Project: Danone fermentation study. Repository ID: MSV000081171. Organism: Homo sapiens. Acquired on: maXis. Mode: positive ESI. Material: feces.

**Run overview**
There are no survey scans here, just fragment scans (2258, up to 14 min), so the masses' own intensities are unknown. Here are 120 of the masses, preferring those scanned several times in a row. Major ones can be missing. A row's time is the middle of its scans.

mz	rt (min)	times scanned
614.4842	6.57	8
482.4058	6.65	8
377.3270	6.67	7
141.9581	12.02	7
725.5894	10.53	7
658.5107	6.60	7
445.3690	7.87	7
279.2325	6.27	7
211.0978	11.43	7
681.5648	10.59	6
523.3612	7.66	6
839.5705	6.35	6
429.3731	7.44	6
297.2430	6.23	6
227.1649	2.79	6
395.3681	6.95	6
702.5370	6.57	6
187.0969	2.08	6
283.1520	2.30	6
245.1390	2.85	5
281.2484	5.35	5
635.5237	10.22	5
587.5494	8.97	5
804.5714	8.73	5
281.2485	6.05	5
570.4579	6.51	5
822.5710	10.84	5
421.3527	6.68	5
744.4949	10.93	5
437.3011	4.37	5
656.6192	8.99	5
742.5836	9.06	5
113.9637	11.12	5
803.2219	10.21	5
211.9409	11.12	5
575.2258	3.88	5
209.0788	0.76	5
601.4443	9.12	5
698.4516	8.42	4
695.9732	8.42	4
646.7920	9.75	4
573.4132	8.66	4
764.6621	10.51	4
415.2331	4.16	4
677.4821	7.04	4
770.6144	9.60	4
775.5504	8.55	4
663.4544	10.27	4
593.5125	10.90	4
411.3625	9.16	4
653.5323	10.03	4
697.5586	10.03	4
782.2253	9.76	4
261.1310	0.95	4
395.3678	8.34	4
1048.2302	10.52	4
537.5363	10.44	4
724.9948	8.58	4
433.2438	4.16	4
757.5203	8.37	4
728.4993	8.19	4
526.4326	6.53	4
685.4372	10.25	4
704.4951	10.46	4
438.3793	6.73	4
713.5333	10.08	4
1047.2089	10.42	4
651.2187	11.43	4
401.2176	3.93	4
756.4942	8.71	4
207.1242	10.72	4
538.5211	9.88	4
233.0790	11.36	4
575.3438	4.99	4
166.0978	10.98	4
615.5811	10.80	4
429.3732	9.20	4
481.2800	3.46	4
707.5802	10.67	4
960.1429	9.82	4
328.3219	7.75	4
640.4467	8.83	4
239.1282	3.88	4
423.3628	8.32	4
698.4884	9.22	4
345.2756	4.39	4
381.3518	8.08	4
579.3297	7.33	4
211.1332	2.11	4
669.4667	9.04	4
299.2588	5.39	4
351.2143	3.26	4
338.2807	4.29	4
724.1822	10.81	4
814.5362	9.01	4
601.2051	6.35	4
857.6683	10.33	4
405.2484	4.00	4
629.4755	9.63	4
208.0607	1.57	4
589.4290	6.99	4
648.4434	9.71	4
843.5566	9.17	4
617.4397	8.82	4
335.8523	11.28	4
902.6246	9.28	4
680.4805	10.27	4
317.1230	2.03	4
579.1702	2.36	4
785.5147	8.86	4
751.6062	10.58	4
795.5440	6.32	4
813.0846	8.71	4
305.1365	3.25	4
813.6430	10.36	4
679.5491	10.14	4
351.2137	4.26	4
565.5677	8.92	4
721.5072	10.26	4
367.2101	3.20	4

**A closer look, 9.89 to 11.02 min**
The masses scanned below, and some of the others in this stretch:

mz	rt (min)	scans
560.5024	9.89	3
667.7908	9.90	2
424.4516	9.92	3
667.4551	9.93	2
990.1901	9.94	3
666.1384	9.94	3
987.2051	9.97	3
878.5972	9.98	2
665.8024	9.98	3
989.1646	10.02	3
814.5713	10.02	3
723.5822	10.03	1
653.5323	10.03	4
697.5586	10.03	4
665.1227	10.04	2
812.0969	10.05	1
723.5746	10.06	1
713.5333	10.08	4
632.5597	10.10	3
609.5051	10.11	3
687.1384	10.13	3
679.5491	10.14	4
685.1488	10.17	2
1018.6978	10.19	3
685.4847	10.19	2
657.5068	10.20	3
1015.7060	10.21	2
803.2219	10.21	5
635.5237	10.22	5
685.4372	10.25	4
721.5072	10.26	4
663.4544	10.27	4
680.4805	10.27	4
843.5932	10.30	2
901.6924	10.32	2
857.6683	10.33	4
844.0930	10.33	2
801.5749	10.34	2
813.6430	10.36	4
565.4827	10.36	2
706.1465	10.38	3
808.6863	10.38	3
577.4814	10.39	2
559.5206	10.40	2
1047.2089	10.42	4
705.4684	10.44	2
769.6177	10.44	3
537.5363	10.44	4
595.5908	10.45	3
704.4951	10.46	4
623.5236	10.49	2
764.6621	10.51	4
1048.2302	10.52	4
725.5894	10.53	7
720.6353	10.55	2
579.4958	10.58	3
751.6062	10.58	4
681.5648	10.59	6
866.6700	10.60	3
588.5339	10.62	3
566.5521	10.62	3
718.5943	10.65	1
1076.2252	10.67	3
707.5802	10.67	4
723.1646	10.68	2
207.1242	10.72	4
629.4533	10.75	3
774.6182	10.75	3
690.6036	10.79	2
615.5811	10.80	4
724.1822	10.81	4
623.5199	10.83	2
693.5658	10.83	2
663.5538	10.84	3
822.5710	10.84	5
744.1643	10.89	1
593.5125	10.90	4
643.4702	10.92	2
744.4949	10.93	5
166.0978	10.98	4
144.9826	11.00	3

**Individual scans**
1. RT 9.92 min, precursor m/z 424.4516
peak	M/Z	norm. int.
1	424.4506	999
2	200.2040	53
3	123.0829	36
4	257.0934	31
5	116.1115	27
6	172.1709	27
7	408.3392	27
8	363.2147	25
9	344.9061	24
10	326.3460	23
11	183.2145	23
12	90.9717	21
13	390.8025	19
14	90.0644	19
Ion formula probably C28H58NO+. This scan alone may not settle the call.

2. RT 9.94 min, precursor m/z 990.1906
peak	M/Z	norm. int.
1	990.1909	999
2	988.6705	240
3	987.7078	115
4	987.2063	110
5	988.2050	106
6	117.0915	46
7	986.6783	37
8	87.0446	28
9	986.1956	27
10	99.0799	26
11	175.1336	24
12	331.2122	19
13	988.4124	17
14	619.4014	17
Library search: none. No formula scored well. By mass alone: 117.0915 C6H13O2+, 87.0446 C4H7O2+.

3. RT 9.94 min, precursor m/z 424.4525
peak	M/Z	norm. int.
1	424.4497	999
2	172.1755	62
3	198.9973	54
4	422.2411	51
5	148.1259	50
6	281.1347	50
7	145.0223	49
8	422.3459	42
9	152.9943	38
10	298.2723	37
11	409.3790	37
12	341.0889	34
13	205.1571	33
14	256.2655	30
Ion formula probably C28H58NO+. This scan alone may not settle the call.

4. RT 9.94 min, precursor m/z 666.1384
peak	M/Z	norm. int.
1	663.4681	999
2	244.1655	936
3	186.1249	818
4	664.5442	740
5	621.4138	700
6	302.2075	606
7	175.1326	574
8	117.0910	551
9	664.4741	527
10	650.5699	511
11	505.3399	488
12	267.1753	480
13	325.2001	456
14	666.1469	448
Likely inorganic or metal-containing ion. This scan alone may not settle the call.

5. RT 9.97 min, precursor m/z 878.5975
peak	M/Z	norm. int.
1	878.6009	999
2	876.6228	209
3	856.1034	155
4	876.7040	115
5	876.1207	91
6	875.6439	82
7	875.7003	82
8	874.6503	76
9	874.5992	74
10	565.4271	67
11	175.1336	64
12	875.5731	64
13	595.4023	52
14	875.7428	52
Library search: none. No formula scored well.

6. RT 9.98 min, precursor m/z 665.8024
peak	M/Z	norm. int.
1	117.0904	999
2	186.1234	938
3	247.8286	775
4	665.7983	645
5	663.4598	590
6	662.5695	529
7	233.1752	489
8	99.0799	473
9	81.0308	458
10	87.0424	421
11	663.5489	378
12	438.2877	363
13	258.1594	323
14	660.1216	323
Likely inorganic or metal-containing ion. This scan alone may not settle the call.

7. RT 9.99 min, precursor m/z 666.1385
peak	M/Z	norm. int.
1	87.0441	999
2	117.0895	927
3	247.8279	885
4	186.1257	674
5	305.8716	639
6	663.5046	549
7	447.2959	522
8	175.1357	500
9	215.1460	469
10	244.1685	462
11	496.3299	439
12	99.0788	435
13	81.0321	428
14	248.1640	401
Likely inorganic or metal-containing ion. This scan alone may not settle the call.

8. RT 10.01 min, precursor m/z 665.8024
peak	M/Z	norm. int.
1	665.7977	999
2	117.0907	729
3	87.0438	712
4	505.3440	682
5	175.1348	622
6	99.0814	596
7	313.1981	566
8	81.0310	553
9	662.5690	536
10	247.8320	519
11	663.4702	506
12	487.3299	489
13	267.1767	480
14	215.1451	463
Likely inorganic or metal-containing ion. This scan alone may not settle the call.

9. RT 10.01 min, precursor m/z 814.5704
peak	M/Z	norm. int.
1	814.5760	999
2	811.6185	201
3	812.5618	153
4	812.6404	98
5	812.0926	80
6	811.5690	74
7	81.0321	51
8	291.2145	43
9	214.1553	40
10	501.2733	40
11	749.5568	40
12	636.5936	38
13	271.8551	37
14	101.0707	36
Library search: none. No formula scored well. By mass alone: 101.0707 C4H9N2O+.

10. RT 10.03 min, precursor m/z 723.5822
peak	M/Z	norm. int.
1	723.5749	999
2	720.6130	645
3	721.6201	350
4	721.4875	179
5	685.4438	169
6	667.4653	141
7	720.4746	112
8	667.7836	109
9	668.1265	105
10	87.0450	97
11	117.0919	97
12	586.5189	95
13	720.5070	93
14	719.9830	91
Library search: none. No formula scored well. By mass alone: 117.0919 C6H13O2+, 87.0450 C4H7O2+.

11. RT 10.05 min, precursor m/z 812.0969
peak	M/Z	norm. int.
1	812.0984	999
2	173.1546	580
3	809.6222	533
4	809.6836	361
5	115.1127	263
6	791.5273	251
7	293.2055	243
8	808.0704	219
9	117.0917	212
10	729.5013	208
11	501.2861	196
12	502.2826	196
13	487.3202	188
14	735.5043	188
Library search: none. No formula scored well. By mass alone: 173.1546 C10H21O2+, 117.0917 C6H13O2+, 115.1127 C7H15O+.

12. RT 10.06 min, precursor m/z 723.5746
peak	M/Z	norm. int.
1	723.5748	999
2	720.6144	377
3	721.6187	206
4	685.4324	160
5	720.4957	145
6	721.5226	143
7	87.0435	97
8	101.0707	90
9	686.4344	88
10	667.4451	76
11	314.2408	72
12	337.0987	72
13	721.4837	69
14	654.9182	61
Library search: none. No formula scored well. By mass alone: 101.0707 C4H9N2O+, 87.0435 C4H7O2+.

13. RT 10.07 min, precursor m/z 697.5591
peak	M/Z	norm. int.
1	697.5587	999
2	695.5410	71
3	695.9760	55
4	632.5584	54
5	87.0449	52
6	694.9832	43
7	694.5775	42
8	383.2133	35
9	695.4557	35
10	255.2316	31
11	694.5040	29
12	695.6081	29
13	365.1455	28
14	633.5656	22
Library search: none. No formula scored well. By mass alone: 87.0449 C4H7O2+.

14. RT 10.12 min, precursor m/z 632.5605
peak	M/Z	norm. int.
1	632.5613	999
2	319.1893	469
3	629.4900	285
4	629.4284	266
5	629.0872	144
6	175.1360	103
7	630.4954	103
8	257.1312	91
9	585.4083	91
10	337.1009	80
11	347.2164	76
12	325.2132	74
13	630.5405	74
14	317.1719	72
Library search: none. No formula scored well.

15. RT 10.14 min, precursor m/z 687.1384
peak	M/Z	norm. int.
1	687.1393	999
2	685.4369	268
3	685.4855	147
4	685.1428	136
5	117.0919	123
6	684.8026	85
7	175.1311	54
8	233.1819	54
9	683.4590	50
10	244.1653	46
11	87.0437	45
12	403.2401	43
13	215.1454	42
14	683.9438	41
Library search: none. No formula scored well. By mass alone: 117.0919 C6H13O2+, 87.0437 C4H7O2+.

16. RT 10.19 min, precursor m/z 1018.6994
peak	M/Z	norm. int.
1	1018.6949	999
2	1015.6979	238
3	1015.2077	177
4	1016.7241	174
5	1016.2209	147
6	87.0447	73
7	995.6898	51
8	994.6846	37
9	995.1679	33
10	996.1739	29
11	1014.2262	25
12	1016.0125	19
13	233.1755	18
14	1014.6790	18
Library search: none. No formula scored well. By mass alone: 87.0447 C4H7O2+.

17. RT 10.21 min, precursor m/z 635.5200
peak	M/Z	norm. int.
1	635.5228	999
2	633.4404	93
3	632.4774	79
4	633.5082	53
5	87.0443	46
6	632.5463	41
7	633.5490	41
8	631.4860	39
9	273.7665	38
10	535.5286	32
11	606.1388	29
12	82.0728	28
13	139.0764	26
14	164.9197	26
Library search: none. No formula scored well. By mass alone: 139.0764 C8H11O2+, 87.0443 C4H7O2+.

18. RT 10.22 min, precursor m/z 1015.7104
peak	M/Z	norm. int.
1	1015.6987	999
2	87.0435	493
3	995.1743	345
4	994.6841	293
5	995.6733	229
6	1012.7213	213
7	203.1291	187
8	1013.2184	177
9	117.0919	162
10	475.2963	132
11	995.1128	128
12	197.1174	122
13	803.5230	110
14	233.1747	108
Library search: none. No formula scored well. By mass alone: 117.0919 C6H13O2+, 87.0435 C4H7O2+.

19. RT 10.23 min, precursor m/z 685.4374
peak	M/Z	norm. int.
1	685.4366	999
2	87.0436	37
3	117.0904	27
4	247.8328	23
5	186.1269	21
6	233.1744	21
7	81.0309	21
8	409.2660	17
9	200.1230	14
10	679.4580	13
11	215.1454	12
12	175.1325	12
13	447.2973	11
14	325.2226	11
Ion formula probably C42H63NaO4P+. Another ion of the same compound would help confirm this.

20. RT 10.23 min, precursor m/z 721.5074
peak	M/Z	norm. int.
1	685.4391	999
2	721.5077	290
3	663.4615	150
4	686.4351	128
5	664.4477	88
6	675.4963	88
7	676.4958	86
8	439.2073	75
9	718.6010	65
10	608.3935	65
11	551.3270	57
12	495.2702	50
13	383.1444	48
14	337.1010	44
Ion formula probably C44H70N2O4P+. Another ion of the same compound would help confirm this. Some main peaks are unassigned, so the spectrum may be mixed.

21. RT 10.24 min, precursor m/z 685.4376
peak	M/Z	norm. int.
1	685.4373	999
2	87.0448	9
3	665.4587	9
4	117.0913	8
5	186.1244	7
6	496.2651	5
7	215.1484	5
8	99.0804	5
Ion formula probably C42H63NaO4P+. Another ion of the same compound would help confirm this.

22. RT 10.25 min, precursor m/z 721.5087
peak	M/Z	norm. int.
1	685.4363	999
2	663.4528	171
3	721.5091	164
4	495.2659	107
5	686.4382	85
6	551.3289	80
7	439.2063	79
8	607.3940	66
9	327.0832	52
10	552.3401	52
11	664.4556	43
Ion formula probably C44H70N2O4P+. Another ion of the same compound would help confirm this. Some main peaks are unassigned, so the spectrum may be mixed.

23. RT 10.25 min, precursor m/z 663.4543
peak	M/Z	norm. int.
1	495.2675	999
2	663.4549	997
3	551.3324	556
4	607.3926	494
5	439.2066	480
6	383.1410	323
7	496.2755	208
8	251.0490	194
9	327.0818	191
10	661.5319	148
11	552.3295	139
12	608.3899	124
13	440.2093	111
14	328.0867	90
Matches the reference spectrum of Tris(2,4-di-tert-butylphenyl)phosphate. Formula C42H63O4P, ion [M+H]+, structure CC(C)(C)c1ccc(OP(=O)(Oc2ccc(C(C)(C)C)cc2C(C)(C)C)Oc2ccc(C(C)(C)C)cc2C(C)(C)C)c(C(C)(C)C)c1. Class: Organic phosphoric acids and derivatives.
Assigned peaks:
- m/z 383.1410 C22H24O4P+
- m/z 495.2675 C30H40O4P+
- m/z 496.2755 C30H41O4P+•
- m/z 551.3324 C34H48O4P+
- m/z 607.3926 C38H56O4P+
- m/z 663.4549 precursor

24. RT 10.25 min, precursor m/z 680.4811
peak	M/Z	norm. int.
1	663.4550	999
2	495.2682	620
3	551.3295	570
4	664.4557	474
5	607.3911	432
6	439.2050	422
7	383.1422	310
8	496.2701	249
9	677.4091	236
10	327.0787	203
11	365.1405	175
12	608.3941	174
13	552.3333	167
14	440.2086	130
Comes out with scan 23, and the two masses fit one molecule, C42H63O4P, as [M+H]+ there and [M+NH4]+ here. [M+NH4]+ of C42H63O4P, probably Tris(2,4-di-tert-butylphenyl)phosphate, CC(C)(C)c1ccc(OP(=O)(Oc2ccc(C(C)(C)C)cc2C(C)(C)C)Oc2ccc(C(C)(C)C)cc2C(C)(C)C)c(C(C)(C)C)c1. Class: Organic phosphoric acids and derivatives.
Structure candidates for C42H63O4P [M+NH4]+, most likely first:
- Tris(2,4-di-tert-butylphenyl)phosphate, CC(C)(C)c1ccc(OP(=O)(Oc2ccc(C(C)(C)C)cc2C(C)(C)C)Oc2ccc(C(C)(C)C)cc2C(C)(C)C)c(C(C)(C)C)c1: 80%
- something else: 20%
Assigned peaks:
- m/z 327.0787 C18H16O4P+
- m/z 383.1422 C22H24O4P+
- m/z 439.2050 C26H32O4P+
- m/z 495.2682 C30H40O4P+
- m/z 551.3295 C34H48O4P+
- m/z 607.3911 C38H56O4P+
- m/z 663.4550 C42H64O4P+

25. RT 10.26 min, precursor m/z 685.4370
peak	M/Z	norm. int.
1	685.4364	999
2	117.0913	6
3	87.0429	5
Appears at about the same time as scan 23, and the two masses fit one molecule, C42H63O4P, as [M+H]+ there and [M+Na]+ here. That would make the ion C42H63NaO4P+.

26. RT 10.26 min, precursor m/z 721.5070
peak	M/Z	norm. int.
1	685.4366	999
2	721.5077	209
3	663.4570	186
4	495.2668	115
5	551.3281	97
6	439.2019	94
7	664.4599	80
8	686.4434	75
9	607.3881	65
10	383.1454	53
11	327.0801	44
Ion formula probably C44H70N2O4P+. Another ion of the same compound would help confirm this. Some main peaks are unassigned, so the spectrum may be mixed.

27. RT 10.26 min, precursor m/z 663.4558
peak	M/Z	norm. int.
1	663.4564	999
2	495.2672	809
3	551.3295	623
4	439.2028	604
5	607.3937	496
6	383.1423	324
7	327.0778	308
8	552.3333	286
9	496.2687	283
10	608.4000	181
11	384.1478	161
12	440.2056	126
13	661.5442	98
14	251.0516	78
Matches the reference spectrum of Tris(2,4-di-tert-butylphenyl)phosphate. Formula C42H63O4P, ion [M+H]+, structure CC(C)(C)c1ccc(OP(=O)(Oc2ccc(C(C)(C)C)cc2C(C)(C)C)Oc2ccc(C(C)(C)C)cc2C(C)(C)C)c(C(C)(C)C)c1. Compound class: Organic acids and derivatives / Organic phosphoric acids and derivatives.
Assigned peaks:
- m/z 327.0778 C18H16O4P+
- m/z 383.1423 C22H24O4P+
- m/z 439.2028 C26H32O4P+
- m/z 495.2672 C30H40O4P+
- m/z 551.3295 C34H48O4P+
- m/z 607.3937 C38H56O4P+
- m/z 663.4564 precursor

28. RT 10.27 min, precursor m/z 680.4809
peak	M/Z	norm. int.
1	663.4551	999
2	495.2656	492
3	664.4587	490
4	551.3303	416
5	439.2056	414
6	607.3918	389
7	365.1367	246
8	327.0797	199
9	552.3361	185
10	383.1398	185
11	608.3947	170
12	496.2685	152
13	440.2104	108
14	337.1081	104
Comes out with scan 23, and the two masses fit one molecule, C42H63O4P, as [M+H]+ there and [M+NH4]+ here. [M+NH4]+ of C42H63O4P, probably Tris(2,4-di-tert-butylphenyl)phosphate, CC(C)(C)c1ccc(OP(=O)(Oc2ccc(C(C)(C)C)cc2C(C)(C)C)Oc2ccc(C(C)(C)C)cc2C(C)(C)C)c(C(C)(C)C)c1. Class: Organic phosphoric acids and derivatives.
Structure candidates for C42H63O4P [M+NH4]+, most likely first:
- Tris(2,4-di-tert-butylphenyl)phosphate, CC(C)(C)c1ccc(OP(=O)(Oc2ccc(C(C)(C)C)cc2C(C)(C)C)Oc2ccc(C(C)(C)C)cc2C(C)(C)C)c(C(C)(C)C)c1: 82%
- something else: 18%
Assigned peaks:
- m/z 383.1398 C22H24O4P+
- m/z 439.2056 C26H32O4P+
- m/z 495.2656 C30H40O4P+
- m/z 551.3303 C34H48O4P+
- m/z 607.3918 C38H56O4P+
- m/z 663.4551 C42H64O4P+

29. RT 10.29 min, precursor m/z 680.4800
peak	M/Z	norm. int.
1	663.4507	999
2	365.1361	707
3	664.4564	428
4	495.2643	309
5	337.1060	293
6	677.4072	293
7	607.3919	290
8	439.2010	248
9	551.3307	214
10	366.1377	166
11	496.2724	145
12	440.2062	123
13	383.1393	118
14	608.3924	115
Appears at about the same time as scan 23, and the two masses fit one molecule, C42H63O4P, as [M+H]+ there and [M+NH4]+ here. So this ion is probably C42H67NO4P+.

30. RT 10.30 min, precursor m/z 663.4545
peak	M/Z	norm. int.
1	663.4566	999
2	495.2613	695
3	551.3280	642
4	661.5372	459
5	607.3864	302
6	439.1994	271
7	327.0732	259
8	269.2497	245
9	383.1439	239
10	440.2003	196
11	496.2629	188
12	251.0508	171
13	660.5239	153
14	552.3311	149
Tentatively Tris(2,4-di-tert-butylphenyl)phosphate, CC(C)(C)c1ccc(OP(=O)(Oc2ccc(C(C)(C)C)cc2C(C)(C)C)Oc2ccc(C(C)(C)C)cc2C(C)(C)C)c(C(C)(C)C)c1 (C42H63O4P, [M+H]+).

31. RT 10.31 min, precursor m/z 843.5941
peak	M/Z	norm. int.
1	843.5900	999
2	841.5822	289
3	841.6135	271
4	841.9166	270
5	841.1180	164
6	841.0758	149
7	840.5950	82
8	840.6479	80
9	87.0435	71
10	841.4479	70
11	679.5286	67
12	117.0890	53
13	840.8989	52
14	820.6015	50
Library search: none. No formula scored well. By mass alone: 87.0435 C4H7O2+.

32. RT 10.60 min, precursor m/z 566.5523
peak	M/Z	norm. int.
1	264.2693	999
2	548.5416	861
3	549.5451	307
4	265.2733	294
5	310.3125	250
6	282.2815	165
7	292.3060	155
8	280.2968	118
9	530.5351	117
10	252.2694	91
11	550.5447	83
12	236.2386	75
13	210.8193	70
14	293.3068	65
The fragments point to ceramide: Cer 18:1;O2/18:0, C36H71NO3, [M+H]+. Double-bond positions are not determined.
Assigned peaks:
- m/z 236.2386 C16H30N+
- m/z 252.2694 C17H34N+
- m/z 264.2693 C18H34N+
- m/z 310.3125 C20H40NO+
- m/z 548.5416 C36H70NO2+

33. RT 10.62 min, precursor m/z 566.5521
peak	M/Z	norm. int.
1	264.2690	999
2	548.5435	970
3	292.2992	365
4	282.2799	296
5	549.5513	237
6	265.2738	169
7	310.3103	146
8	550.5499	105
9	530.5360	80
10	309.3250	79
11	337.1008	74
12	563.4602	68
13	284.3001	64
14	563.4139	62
Lipid: Cer 36:1;O2 (C36H71NO3, [M+H]+). Sum composition; the individual chains are not resolved.
Assigned peaks:
- m/z 264.2690 C18H34N+
- m/z 282.2799 C18H36NO+
- m/z 292.2992 C20H38N+
- m/z 310.3103 C20H40NO+
- m/z 548.5435 C36H70NO2+

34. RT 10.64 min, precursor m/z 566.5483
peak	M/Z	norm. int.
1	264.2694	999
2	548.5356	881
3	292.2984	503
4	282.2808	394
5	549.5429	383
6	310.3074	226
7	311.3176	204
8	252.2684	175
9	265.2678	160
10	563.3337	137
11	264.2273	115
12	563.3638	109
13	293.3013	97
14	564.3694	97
Lipid: Cer 36:1;O2 (C36H71NO3, [M+H]+).
Assigned peaks:
- m/z 252.2684 C17H34N+
- m/z 264.2694 C18H34N+
- m/z 282.2808 C18H36NO+

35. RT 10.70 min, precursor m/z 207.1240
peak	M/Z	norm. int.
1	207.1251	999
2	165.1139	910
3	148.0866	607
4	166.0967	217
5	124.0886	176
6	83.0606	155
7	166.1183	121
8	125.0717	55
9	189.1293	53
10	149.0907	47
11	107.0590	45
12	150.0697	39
Ion C10H15N4O+, likely [M+H]+ of C10H14N4O; structure open.
Assigned peaks:
- m/z 83.0606 C4H7N2+
- m/z 125.0717 C6H9N2O+
- m/z 148.0866 C8H10N3+
- m/z 165.1139 C8H13N4+
- m/z 207.1251 precursor

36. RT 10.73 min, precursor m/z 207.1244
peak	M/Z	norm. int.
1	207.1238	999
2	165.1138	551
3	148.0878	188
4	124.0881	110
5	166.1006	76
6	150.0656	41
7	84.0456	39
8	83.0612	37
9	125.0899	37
Ion C10H15N4O+, likely [M+H]+ of C10H14N4O; structure open.
Assigned peaks:
- m/z 83.0612 C4H7N2+
- m/z 148.0878 C8H10N3+
- m/z 150.0656 C7H8N3O+
- m/z 165.1138 C8H13N4+
- m/z 207.1238 precursor

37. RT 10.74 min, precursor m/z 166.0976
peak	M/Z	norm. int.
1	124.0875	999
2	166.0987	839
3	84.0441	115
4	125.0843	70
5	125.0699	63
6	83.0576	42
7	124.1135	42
Ion C8H12N3O+, likely [M+H]+ of C8H11N3O; structure open. Class: Organonitrogen compounds.
Structure candidates for C8H11N3O [M+H]+, most likely first:
- N-(2,5-dimethylpyrimidin-4-yl)acetamide, CC(=O)Nc1nc(C)ncc1C (in silico): 8%
- N-(2,6-dimethylpyrimidin-4-yl)acetamide, CC(=O)Nc1cc(C)nc(C)n1 (in silico): 6%
- N-(4,6-dimethylpyrimidin-2-yl)acetamide, CC(=O)Nc1nc(C)cc(C)n1: 6%
- something else: 80%
Assigned peaks:
- m/z 84.0441 C4H6NO+
- m/z 124.0875 C6H10N3+
- m/z 166.0987 precursor

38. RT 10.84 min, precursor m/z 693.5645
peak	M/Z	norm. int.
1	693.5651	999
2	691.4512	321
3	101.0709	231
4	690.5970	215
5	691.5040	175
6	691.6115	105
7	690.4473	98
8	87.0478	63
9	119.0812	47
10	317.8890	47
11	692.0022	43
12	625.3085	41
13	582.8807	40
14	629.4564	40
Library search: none. No formula scored well. By mass alone: 119.0812 C4H11N2O2+, 101.0709 C4H9N2O+.

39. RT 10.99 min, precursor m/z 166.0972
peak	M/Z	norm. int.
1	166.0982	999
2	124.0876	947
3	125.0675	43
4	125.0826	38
Ion C8H12N3O+, likely [M+H]+ of C8H11N3O; structure open. Class: Organonitrogen compounds.
Structure candidates for C8H11N3O [M+H]+, most likely first:
- N-(2,5-dimethylpyrimidin-4-yl)acetamide, CC(=O)Nc1nc(C)ncc1C (in silico): 8%
- N-(2,6-dimethylpyrimidin-4-yl)acetamide, CC(=O)Nc1cc(C)nc(C)n1 (in silico): 6%
- N-(4,6-dimethylpyrimidin-2-yl)acetamide, CC(=O)Nc1nc(C)cc(C)n1: 6%
- something else: 80%
Assigned peaks:
- m/z 124.0876 C6H10N3+
- m/z 166.0982 precursor

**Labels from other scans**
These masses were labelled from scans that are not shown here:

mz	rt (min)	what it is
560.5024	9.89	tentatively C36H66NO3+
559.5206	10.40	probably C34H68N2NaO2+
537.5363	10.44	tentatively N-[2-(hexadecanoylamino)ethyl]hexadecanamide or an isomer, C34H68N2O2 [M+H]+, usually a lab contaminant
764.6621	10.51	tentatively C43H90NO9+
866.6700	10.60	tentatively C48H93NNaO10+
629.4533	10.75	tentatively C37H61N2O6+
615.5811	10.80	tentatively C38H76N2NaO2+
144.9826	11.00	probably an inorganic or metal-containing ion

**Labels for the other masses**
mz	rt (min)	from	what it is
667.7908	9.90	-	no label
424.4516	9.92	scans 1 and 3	tentatively C28H58NO+
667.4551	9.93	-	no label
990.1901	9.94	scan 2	no label
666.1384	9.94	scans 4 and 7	probably an inorganic or metal-containing ion
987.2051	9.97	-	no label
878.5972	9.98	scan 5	no label
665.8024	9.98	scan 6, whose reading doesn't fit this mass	no label
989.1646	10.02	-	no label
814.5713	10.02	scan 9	no label
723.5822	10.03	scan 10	no label
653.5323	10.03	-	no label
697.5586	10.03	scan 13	no label
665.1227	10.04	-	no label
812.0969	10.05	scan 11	no label
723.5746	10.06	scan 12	no label
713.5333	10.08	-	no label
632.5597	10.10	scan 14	no label
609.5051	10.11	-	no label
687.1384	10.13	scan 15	no label
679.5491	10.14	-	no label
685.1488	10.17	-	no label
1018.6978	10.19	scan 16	no label
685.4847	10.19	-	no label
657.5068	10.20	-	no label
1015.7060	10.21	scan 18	no label
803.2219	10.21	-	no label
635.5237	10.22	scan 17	no label
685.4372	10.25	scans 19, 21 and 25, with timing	probably [M+Na]+ of the molecule that gives 663.4544 (putatively Tris(2,4-di-tert-butylphenyl)phosphate), usually a lab contaminant
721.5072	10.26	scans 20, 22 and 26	tentatively C44H70N2O4P+ (the spectrum may be mixed)
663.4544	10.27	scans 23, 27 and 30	putatively Tris(2,4-di-tert-butylphenyl)phosphate, C42H63O4P [M+H]+, usually a lab contaminant
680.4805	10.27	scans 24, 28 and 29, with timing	probably [M+NH4]+ of the molecule that gives 663.4544 (putatively Tris(2,4-di-tert-butylphenyl)phosphate), usually a lab contaminant
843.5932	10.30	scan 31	no label
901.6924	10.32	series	likely a PEG-type polymer or detergent, one of a series with steps of C2H4O
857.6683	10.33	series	likely a PEG-type polymer or detergent, one of a series with steps of C2H4O
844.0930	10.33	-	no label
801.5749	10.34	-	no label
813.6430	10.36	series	likely a PEG-type polymer or detergent, one of a series with steps of C2H4O
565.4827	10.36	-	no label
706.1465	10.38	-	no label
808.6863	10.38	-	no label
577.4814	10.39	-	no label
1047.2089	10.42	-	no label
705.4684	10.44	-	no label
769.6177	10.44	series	likely a PEG-type polymer or detergent, one of a series with steps of C2H4O
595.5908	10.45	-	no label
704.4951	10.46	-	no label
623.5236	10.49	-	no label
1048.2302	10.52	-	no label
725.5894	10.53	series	likely a PEG-type polymer or detergent, one of a series with steps of C2H4O
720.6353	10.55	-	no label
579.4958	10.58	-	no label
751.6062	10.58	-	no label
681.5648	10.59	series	likely a PEG-type polymer or detergent, one of a series with steps of C2H4O
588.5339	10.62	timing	probably [M+Na]+ of the molecule that gives 566.5521 (Cer 18:1;O2/18:0)
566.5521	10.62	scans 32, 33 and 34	Cer 18:1;O2/18:0, C36H71NO3 [M+H]+
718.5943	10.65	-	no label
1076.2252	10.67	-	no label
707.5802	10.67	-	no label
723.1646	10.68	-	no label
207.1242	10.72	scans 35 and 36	probably C10H14N4O [M+H]+
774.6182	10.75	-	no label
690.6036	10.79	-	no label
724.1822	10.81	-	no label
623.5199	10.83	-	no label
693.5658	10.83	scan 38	no label
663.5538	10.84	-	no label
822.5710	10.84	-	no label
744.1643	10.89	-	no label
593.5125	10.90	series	likely a PEG-type polymer or detergent, one of a series with steps of C2H4O
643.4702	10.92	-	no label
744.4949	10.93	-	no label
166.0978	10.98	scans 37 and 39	probably C8H11N3O [M+H]+

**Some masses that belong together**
- At 10.27 min, 3 masses probably come from one molecule, putatively Tris(2,4-di-tert-butylphenyl)phosphate (C42H63O4P), usually a lab contaminant: 663.4544 [M+H]+, 685.4372 [M+Na]+ and 680.4805 [M+NH4]+.
- At 10.62 min, 2 masses probably come from one molecule, Cer 18:1;O2/18:0 (C36H71NO3): 566.5521 [M+H]+ and 588.5339 [M+Na]+.